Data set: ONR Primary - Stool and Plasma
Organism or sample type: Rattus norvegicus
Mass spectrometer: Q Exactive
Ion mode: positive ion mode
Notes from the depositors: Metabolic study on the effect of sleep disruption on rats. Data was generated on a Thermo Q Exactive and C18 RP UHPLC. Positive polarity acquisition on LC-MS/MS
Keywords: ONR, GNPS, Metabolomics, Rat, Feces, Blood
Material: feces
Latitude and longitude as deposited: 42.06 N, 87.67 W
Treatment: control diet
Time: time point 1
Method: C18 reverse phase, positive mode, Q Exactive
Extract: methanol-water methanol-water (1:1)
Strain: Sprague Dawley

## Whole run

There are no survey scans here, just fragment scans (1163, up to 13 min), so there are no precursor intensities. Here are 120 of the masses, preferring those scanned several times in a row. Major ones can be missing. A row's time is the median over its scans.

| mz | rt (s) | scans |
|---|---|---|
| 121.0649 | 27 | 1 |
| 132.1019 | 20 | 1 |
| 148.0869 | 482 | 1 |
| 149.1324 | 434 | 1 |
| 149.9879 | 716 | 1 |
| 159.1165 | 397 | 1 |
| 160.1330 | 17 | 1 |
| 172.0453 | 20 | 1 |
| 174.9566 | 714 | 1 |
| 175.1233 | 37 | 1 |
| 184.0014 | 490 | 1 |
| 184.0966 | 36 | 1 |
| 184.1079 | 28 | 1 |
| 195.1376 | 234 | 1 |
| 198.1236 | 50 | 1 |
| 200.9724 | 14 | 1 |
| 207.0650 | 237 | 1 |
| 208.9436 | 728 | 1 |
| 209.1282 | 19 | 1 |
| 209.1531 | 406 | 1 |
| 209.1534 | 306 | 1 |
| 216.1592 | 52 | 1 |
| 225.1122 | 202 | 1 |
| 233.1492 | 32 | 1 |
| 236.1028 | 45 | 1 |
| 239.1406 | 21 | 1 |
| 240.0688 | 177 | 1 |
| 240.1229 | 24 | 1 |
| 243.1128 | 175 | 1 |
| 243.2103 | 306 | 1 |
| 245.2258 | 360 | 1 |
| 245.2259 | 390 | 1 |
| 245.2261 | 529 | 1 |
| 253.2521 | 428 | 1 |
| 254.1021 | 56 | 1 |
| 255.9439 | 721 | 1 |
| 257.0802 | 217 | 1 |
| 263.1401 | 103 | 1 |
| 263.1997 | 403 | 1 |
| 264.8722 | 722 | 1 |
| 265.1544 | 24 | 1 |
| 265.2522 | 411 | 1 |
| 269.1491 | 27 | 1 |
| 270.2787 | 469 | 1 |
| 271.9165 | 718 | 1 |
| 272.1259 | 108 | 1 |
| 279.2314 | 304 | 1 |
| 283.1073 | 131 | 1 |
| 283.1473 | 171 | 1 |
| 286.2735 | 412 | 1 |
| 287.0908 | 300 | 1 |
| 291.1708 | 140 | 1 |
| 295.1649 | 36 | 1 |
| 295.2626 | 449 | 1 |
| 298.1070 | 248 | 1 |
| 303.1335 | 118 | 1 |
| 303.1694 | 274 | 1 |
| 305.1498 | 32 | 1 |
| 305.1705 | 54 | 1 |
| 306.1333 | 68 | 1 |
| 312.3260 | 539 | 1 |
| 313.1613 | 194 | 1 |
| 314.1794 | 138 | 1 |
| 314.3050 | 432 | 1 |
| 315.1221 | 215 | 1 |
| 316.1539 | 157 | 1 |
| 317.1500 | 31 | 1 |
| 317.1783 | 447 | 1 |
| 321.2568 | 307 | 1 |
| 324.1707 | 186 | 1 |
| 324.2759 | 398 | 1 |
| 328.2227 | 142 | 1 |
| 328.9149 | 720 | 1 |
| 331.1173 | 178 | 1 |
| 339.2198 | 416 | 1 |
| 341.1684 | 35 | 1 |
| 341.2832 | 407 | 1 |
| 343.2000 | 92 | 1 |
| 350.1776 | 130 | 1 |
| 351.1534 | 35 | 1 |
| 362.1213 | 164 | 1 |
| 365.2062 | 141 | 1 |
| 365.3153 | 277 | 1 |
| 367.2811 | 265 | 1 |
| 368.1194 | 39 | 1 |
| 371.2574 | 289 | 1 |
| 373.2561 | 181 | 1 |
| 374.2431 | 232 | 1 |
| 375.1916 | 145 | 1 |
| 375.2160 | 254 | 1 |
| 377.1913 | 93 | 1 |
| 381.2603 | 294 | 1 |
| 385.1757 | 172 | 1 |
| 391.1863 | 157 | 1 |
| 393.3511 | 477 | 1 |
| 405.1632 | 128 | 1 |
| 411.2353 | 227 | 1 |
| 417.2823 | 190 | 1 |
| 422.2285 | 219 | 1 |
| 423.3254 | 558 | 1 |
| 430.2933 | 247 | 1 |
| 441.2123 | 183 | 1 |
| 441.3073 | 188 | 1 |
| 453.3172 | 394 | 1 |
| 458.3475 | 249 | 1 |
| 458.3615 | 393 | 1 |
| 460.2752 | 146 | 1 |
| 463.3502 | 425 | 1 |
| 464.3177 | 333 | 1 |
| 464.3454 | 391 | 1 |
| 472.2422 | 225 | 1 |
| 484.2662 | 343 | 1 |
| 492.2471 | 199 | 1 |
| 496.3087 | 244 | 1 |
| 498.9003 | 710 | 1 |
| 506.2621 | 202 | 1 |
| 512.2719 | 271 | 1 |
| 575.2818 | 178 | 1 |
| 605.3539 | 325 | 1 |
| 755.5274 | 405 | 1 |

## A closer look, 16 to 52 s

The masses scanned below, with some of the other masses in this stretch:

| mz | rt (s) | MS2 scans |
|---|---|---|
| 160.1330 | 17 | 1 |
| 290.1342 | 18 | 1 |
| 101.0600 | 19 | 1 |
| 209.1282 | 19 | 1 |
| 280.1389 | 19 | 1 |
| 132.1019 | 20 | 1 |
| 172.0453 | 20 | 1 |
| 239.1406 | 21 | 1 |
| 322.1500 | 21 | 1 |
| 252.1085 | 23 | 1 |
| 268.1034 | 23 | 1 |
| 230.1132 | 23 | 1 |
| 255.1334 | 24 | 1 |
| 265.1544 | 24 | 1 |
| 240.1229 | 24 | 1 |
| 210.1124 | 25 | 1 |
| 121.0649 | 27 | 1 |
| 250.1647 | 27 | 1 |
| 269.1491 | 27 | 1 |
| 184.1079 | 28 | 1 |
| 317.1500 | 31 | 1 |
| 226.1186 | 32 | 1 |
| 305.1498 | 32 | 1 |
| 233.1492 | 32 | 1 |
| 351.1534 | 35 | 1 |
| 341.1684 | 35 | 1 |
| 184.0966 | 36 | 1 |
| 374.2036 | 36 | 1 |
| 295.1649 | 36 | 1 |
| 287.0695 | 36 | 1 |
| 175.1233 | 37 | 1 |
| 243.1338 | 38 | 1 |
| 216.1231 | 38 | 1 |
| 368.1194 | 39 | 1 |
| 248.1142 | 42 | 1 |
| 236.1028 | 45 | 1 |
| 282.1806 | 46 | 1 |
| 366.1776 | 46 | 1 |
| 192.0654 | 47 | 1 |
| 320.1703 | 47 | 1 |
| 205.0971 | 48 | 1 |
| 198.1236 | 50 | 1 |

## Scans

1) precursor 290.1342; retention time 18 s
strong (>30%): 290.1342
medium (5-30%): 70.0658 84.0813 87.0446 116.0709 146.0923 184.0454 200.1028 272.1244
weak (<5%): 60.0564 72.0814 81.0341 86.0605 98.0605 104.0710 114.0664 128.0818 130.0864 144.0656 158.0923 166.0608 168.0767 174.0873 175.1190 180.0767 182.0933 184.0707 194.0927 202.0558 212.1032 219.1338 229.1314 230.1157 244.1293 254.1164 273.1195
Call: Composition C11H20N3O6+; not identified further. Confidence 0.93.
Annotated peaks: 70.0658: C4H8N+; 72.0814: C4H10N+; 81.0341: C5H5O+; 84.0813: C5H10N+; 86.0605: C4H8NO+; 87.0446: C4H7O2+; 98.0605: C5H8NO+; 104.0710: C4H10NO2+; 114.0664: C4H8N3O+; 116.0709: C5H10NO2+; 128.0818: C5H10N3O+; 130.0864: C6H12NO2+; 144.0656: C6H10NO3+; 146.0923: C5H12N3O2+; 158.0923: C6H12N3O2+; 168.0767: C7H10N3O2+; 174.0873: C6H12N3O3+; 180.0767: C8H10N3O2+; 182.0933: C8H12N3O2+; 194.0927: C9H12N3O2+; 200.1028: C8H14N3O3+ loss of C3H6O3; 212.1032: C9H14N3O3+ loss of C2H6O3; 219.1338: C9H19N2O4+ loss of C2HNO2; 244.1293: C10H18N3O4+ loss of CH2O2; 272.1244: C11H18N3O5+ loss of H2O; 290.1342: C11H20N3O6+ (precursor)

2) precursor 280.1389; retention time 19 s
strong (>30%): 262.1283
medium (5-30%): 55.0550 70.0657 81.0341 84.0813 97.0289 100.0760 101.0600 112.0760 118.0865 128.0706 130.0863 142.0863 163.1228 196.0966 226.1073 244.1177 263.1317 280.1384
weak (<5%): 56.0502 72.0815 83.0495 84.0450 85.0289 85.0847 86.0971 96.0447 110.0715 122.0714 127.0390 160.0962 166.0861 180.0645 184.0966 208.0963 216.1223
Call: C11H22NO7+; most likely C11H21NO7 as [M+H]+. No structure assigned. Confidence 0.94. Class: Carboxylic acids and derivatives.
Candidates for C11H21NO7 [M+H]+, with the chance of each: CC(C)C(NCC(=O)C(O)C(O)C(O)CO)C(=O)O 0.14; N-(1-Deoxy-1-fructosyl)valine, CC(C)C(NCC1(O)OC(CO)C(O)C1O)C(=O)O 0.11; N-(1-deoxy-fructopyranos-1-yl)-valine betaine, CC(C)C(NCC1(O)OCC(O)C(O)C1O)C(=O)O 0.09; something else 0.66
Annotated peaks: 55.0550: C4H7+; 70.0657: C4H8N+; 81.0341: C5H5O+; 84.0813: C5H10N+; 86.0971: C5H12N+; 97.0289: C5H5O2+; 100.0760: C5H10NO+; 101.0600: C5H9O2+; 112.0760: C6H10NO+; 118.0865: C5H12NO2+; 128.0706: C6H10NO2+; 130.0863: C6H12NO2+; 142.0863: C7H12NO2+; 196.0966: C10H14NO3+; 226.1073: C11H16NO4+ loss of 3 H2O; 244.1177: C11H18NO5+ loss of 2 H2O; 262.1283: C11H20NO6+ loss of H2O; 280.1384: C11H22NO7+ (precursor)

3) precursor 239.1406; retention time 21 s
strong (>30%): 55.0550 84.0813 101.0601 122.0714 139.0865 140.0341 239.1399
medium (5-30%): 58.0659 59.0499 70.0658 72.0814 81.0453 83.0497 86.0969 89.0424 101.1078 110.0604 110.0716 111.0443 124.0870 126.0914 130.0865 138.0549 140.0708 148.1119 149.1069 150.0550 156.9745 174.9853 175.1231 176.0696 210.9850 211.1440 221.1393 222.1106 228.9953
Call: Ion formula probably C12H19N2O3+. Confidence 0.82.
Annotated peaks: 55.0550: C4H7+; 58.0659: C3H8N+; 59.0499: C3H7O+; 70.0658: C4H8N+; 72.0814: C4H10N+; 81.0453: C4H5N2+; 83.0497: C5H7O+; 84.0813: C5H10N+; 86.0969: C5H12N+; 101.0601: C5H9O2+; 101.1078: C5H13N2+; 110.0604: C6H8NO+; 111.0443: C6H7O2+; 130.0865: C6H12NO2+; 138.0549: C7H8NO2+; 139.0865: C7H11N2O+; 140.0341: C6H6NO3+ loss of C6H13N; 140.0708: C7H10NO2+ loss of C5H9NO; 148.1119: C10H14N+ loss of C2H5NO3; 149.1069: C9H13N2+ loss of C3H6O3; 150.0550: C8H8NO2+ loss of C4H11NO; 175.1231: C11H15N2+ loss of CH2O2 + H2O; 211.1440: C11H19N2O2+ loss of CO; 239.1399: C12H19N2O3+ (precursor)

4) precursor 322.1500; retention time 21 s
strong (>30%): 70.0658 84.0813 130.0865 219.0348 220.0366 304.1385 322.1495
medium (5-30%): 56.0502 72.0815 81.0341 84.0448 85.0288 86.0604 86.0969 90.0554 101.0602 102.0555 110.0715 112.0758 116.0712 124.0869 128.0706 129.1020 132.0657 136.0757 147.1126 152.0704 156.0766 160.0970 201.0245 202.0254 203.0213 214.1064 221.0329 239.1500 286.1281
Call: Fragments with one fitting formula: 160.0970 C7H14NO3+, 156.0766 C6H10N3O2+, 147.1126 C6H15N2O2+, 132.0657 C5H10NO3+, 130.0865 C6H12NO2+, 128.0706 C6H10NO2+, 124.0869 C6H10N3+, 116.0712 C5H10NO2+, 112.0758 C6H10NO+, 110.0715 C5H8N3+, 102.0555 C4H8NO2+, 101.0602 C5H9O2+, 90.0554 C3H8NO2+, 86.0969 C5H12N+, 86.0604 C4H8NO+, 85.0288 C4H5O2+, 84.0813 C5H10N+, 84.0448 C4H6NO+, 81.0341 C5H5O+, 72.0815 C4H10N+, 70.0658 C4H8N+.

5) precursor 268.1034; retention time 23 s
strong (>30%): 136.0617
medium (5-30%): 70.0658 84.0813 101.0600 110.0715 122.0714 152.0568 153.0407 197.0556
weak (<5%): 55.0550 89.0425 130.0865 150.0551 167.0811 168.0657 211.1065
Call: C10H14N5O4+; most likely C10H13N5O4 as [M+H]+. No structure assigned. Confidence 0.89.
Annotated peaks: 70.0658: C4H8N+; 84.0813: C5H10N+; 101.0600: C5H9O2+; 110.0715: C5H8N3+; 122.0714: C6H8N3+; 136.0617: C5H6N5+; 152.0568: C5H6N5O+; 153.0407: C5H5N4O2+; 197.0556: C8H9N2O4+ loss of C2H5N3

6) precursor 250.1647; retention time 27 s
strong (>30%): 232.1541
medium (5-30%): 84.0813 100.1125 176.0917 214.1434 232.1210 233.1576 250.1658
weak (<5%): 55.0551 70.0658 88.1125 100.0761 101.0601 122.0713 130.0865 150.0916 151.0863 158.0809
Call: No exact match. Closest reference: a known compound, CCC=CCCCNC(C=O)C(O)C(O)C(O)CO ([M+H]+ 276.1805), shifted by -26.0157 (-C2H2). 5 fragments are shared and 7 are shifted. Likely C11H23NO5, observed as [M+H]+. The link is tentative.
Annotated peaks: 55.0551: C4H7+; 70.0658: C4H8N+; 84.0813: C5H10N+; 88.1125: C5H14N+; 100.1125: C6H14N+; 176.0917: C7H14NO4+ loss of C4H10O; 214.1434: C11H20NO3+ loss of 2 H2O; 232.1541: C11H22NO4+ loss of H2O; 250.1658: C11H24NO5+ (precursor)

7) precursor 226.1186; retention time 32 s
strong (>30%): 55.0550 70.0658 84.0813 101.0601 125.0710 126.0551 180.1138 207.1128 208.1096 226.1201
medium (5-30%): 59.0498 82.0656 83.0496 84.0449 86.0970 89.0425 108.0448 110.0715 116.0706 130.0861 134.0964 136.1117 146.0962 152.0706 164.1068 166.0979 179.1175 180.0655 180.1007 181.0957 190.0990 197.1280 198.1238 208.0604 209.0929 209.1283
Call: Ion formula probably C10H16N3O3+. Confidence 0.85.
Candidates for C10H15N3O3 [M+H]+, with the chance of each: His-C4:0, CCCC(=O)NC(Cc1ncc[nH]1)C(=O)O 0.10; something else 0.90
Annotated peaks: 55.0550: C4H7+; 59.0498: C3H7O+; 70.0658: C4H8N+; 82.0656: C5H8N+; 83.0496: C5H7O+; 84.0449: C4H6NO+; 84.0813: C5H10N+; 86.0970: C5H12N+; 101.0601: C5H9O2+; 108.0448: C6H6NO+; 110.0715: C5H8N3+; 116.0706: C5H10NO2+; 125.0710: C6H9N2O+; 126.0551: C6H8NO2+; 130.0861: C6H12NO2+ loss of C4H4N2O; 134.0964: C9H12N+ loss of CH4N2O3; 136.1117: C9H14N+ loss of CH2N2O3; 152.0706: C8H10NO2+ loss of C2H6N2O; 166.0979: C8H12N3O+ loss of C2H4O2; 180.0655: C9H10NO3+ loss of CH6N2; 180.1138: C9H14N3O+ loss of CH2O2; 198.1238: C9H16N3O2+ loss of CO; 209.0929: C10H13N2O3+ loss of NH3; 226.1201: C10H16N3O3+ (precursor)

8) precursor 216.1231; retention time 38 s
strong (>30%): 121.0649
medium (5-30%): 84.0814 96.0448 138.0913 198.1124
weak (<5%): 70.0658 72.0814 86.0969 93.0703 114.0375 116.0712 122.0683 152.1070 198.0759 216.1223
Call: C10H18NO4+; most likely C10H17NO4 as [M+H]+. No structure assigned. Confidence 0.84.
Annotated peaks: 70.0658: C4H8N+; 84.0814: C5H10N+; 93.0703: C7H9+; 96.0448: C5H6NO+; 121.0649: C8H9O+; 138.0913: C8H12NO+ loss of C2H6O3; 152.1070: C9H14NO+ loss of CH2O2 + H2O; 198.1124: C10H16NO3+ loss of H2O; 216.1223: C10H18NO4+ (precursor)

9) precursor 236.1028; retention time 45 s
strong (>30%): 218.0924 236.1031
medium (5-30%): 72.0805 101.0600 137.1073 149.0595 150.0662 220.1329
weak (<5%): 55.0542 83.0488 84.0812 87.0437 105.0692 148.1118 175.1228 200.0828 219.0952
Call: C11H14N3O3+; most likely C11H13N3O3 as [M+H]+. No structure assigned. Confidence 0.84.
Candidates for C11H13N3O3 [M+H]+, with the chance of each: 4-[(2-oxo-1,3-dihydrobenzimidazol-5-yl)amino]butanoic acid, O=C(O)CCCNc1ccc2[nH]c(=O)[nH]c2c1 0.37; something else 0.63
Annotated peaks: 72.0805: C4H10N+; 84.0812: C5H10N+; 101.0600: C5H9O2+; 137.1073: C8H13N2+ loss of C3HNO3; 148.1118: C10H14N+ loss of CN2O3; 149.0595: C9H9O2+ loss of C2H5N3O; 150.0662: C7H8N3O+ loss of C4H6O2; 200.0828: C11H10N3O+ loss of 2 H2O; 218.0924: C11H12N3O2+ loss of H2O; 236.1031: C11H14N3O3+ (precursor)

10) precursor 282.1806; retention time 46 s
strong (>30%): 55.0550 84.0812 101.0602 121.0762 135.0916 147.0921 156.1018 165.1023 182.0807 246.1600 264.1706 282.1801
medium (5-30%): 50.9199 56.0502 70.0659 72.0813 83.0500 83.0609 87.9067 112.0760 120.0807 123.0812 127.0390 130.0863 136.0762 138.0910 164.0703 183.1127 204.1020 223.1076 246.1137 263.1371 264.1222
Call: Composition C14H24N3O3+; not identified further. Confidence 0.94.
Annotated peaks: 55.0550: C4H7+; 56.0502: C3H6N+; 70.0659: C4H8N+; 72.0813: C4H10N+; 83.0500: C5H7O+; 83.0609: C4H7N2+; 84.0812: C5H10N+; 101.0602: C5H9O2+; 112.0760: C6H10NO+; 120.0807: C8H10N+; 121.0762: C7H9N2+; 127.0390: C6H7O3+; 130.0863: C6H12NO2+; 135.0916: C8H11N2+; 136.0762: C8H10NO+; 138.0910: C8H12NO+; 147.0921: C9H11N2+; 156.1018: C8H14NO2+; 164.0703: C9H10NO2+; 165.1023: C9H13N2O+; 182.0807: C9H12NO3+; 183.1127: C9H15N2O2+ loss of C5H9NO; 204.1020: C12H14NO2+; 223.1076: C11H15N2O3+ loss of C3H9N; 246.1600: C14H20N3O+ loss of 2 H2O; 264.1706: C14H22N3O2+ loss of H2O; 282.1801: C14H24N3O3+ (precursor)

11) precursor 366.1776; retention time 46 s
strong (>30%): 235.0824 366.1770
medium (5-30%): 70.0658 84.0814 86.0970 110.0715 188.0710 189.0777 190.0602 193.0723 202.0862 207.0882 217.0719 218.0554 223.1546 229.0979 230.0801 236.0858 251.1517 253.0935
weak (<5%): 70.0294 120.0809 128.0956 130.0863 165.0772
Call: Composition C16H24N5O5+; not identified further. Confidence 0.95.
Candidates, with the chance of each: CCC(C)C(NC(=O)C(Cc1cnc[nH]1)NC(=O)C(N)CC(=O)O)C(=O)O as [M+H-H2O]+ 0.05; C=C(NC=O)C(=O)NC(Cc1cnc[nH]1)C(=O)NC(CC(C)C)C(=O)O as [M+H]+ (in silico) 0.05; something else 0.90
Annotated peaks: 70.0294: C3H4NO+; 70.0658: C4H8N+; 84.0814: C5H10N+; 86.0970: C5H12N+; 110.0715: C5H8N3+; 120.0809: C8H10N+; 130.0863: C6H12NO2+; 165.0772: C7H9N4O+; 188.0710: C11H10NO2+; 189.0777: C9H9N4O+; 193.0723: C8H9N4O2+; 202.0862: C12H12NO2+; 207.0882: C9H11N4O2+; 217.0719: C10H9N4O2+; 218.0554: C10H8N3O3+; 229.0979: C13H13N2O2+; 235.0824: C10H11N4O3+; 253.0935: C10H13N4O4+; 366.1770: C16H24N5O5+ (precursor)

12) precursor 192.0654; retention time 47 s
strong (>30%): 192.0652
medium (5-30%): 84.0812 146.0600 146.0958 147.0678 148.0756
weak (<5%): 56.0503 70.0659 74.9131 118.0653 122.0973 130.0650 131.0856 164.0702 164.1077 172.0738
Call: C10H10NO3+; most likely C10H9NO3 as [M+H]+. No structure assigned. Confidence 0.92.
Annotated peaks: 56.0503: C3H6N+; 118.0653: C8H8N+ loss of C2H2O3; 130.0650: C9H8N+ loss of CH2O3; 146.0600: C9H8NO+ loss of CH2O2; 147.0678: C9H9NO+•; 148.0756: C9H10NO+ loss of CO2; 164.0702: C9H10NO2+ loss of CO; 192.0652: C10H10NO3+ (precursor)

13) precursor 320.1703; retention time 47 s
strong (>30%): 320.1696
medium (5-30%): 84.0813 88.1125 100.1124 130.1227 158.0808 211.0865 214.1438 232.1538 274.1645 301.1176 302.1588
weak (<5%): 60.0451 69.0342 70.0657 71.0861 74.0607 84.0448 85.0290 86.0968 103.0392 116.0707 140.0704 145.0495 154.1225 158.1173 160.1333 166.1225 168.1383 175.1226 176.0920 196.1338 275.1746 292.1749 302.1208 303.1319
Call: Ion C14H26NO7+; neutral C14H25NO7, RDBE 3; structure open.
Annotated peaks: 60.0451: C2H6NO+; 69.0342: C4H5O+; 70.0657: C4H8N+; 71.0861: C5H11+; 74.0607: C3H8NO+; 84.0448: C4H6NO+; 84.0813: C5H10N+; 85.0290: C4H5O2+; 86.0968: C5H12N+; 88.1125: C5H14N+; 100.1124: C6H14N+; 103.0392: C4H7O3+; 116.0707: C5H10NO2+; 130.1227: C7H16NO+; 140.0704: C7H10NO2+; 145.0495: C6H9O4+; 154.1225: C9H16NO+; 158.0808: C7H12NO3+; 158.1173: C8H16NO2+; 160.1333: C8H18NO2+; 166.1225: C10H16NO+; 168.1383: C10H18NO+; 176.0920: C7H14NO4+; 196.1338: C11H18NO2+; 214.1438: C11H20NO3+; 232.1538: C11H22NO4+ loss of C3H4O3; 274.1645: C13H24NO5+ loss of CH2O2; 292.1749: C13H26NO6+ loss of CO; 320.1696: C14H26NO7+ (precursor)

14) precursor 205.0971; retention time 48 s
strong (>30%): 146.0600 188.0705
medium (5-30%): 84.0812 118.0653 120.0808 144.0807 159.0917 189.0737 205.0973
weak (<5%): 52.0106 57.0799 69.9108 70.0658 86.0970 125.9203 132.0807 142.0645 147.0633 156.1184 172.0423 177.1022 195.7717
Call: [M+H]+ of Tryptophan (C11H12N2O2); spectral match. NC(Cc1c[nH]c2ccccc12)C(=O)O Ambiguous: O=C(O)CNCc1c[nH]c2ccccc12 fits too. Belongs to Organoheterocyclic compounds > Indoles and derivatives.
Annotated peaks: 118.0653: C8H8N+ loss of C3H5NO2; 132.0807: C9H10N+ loss of C2H3NO2; 142.0645: C10H8N+ loss of CH5NO2; 144.0807: C10H10N+ loss of CH3NO2; 146.0600: C9H8NO+ loss of C2H5NO; 159.0917: C10H11N2+ loss of CH2O2; 188.0705: C11H10NO2+ loss of NH3; 205.0973: C11H13N2O2+ (precursor)

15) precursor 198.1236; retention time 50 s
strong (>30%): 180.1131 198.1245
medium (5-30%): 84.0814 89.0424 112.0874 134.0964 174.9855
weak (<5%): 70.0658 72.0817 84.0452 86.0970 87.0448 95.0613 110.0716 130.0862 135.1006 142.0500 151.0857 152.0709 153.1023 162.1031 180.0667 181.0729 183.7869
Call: C9H16N3O2+; most likely C9H15N3O2 as [M+H]+. No structure assigned. Confidence 0.81.
Candidates for C9H15N3O2 [M+H]+, with the chance of each: O=C(O)CCCNCCc1cnc[nH]1 (in silico) 0.19; something else 0.81
Annotated peaks: 70.0658: C4H8N+; 84.0814: C5H10N+; 110.0716: C5H8N3+ loss of C4H8O2; 112.0874: C5H10N3+ loss of C4H6O2; 130.0862: C6H12NO2+ loss of C3H4N2; 152.0709: C8H10NO2+ loss of CH6N2; 162.1031: C9H12N3+ loss of 2 H2O; 180.1131: C9H14N3O+ loss of H2O; 198.1245: C9H16N3O2+ (precursor)

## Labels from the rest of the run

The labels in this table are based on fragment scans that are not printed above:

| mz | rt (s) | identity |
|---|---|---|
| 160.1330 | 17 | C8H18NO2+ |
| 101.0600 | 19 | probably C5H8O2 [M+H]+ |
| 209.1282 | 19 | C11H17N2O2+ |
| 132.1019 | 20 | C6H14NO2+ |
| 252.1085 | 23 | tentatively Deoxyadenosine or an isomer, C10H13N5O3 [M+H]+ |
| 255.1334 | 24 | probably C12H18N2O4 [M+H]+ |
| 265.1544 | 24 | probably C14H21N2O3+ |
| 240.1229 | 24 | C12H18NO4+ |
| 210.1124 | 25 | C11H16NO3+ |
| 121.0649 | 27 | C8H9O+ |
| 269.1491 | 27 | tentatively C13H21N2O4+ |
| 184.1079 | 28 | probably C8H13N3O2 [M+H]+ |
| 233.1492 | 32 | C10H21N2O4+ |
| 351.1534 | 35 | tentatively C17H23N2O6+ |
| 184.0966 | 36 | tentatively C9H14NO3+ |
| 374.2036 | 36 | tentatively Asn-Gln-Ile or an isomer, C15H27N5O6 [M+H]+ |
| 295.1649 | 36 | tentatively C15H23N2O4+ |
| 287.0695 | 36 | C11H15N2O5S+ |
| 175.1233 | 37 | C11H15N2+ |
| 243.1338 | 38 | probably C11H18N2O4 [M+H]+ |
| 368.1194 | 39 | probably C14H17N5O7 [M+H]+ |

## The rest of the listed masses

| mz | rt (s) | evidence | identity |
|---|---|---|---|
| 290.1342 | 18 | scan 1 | C11H20N3O6+ |
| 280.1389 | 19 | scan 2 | probably C11H21NO7 [M+H]+ |
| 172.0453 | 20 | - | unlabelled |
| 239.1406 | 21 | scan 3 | tentatively C12H19N2O3+ |
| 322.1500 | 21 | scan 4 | unlabelled |
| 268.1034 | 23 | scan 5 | probably C10H13N5O4 [M+H]+ |
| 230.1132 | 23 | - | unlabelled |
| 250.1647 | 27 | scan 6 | probably C11H23NO5 [M+H]+ |
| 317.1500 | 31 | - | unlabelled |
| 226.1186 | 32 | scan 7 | tentatively C10H16N3O3+ |
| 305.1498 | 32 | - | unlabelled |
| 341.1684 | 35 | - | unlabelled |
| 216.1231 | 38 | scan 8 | probably C10H17NO4 [M+H]+ |
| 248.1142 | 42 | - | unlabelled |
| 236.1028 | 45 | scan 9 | probably C11H13N3O3 [M+H]+ |
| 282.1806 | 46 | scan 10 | C14H24N3O3+ |
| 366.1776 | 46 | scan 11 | C16H24N5O5+ |
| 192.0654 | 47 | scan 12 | probably C10H9NO3 [M+H]+ |
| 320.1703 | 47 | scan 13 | C14H26NO7+ |
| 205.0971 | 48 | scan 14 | putatively Tryptophan or an isomer, C11H12N2O2 [M+H]+ |
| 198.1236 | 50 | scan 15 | probably C9H15N3O2 [M+H]+ |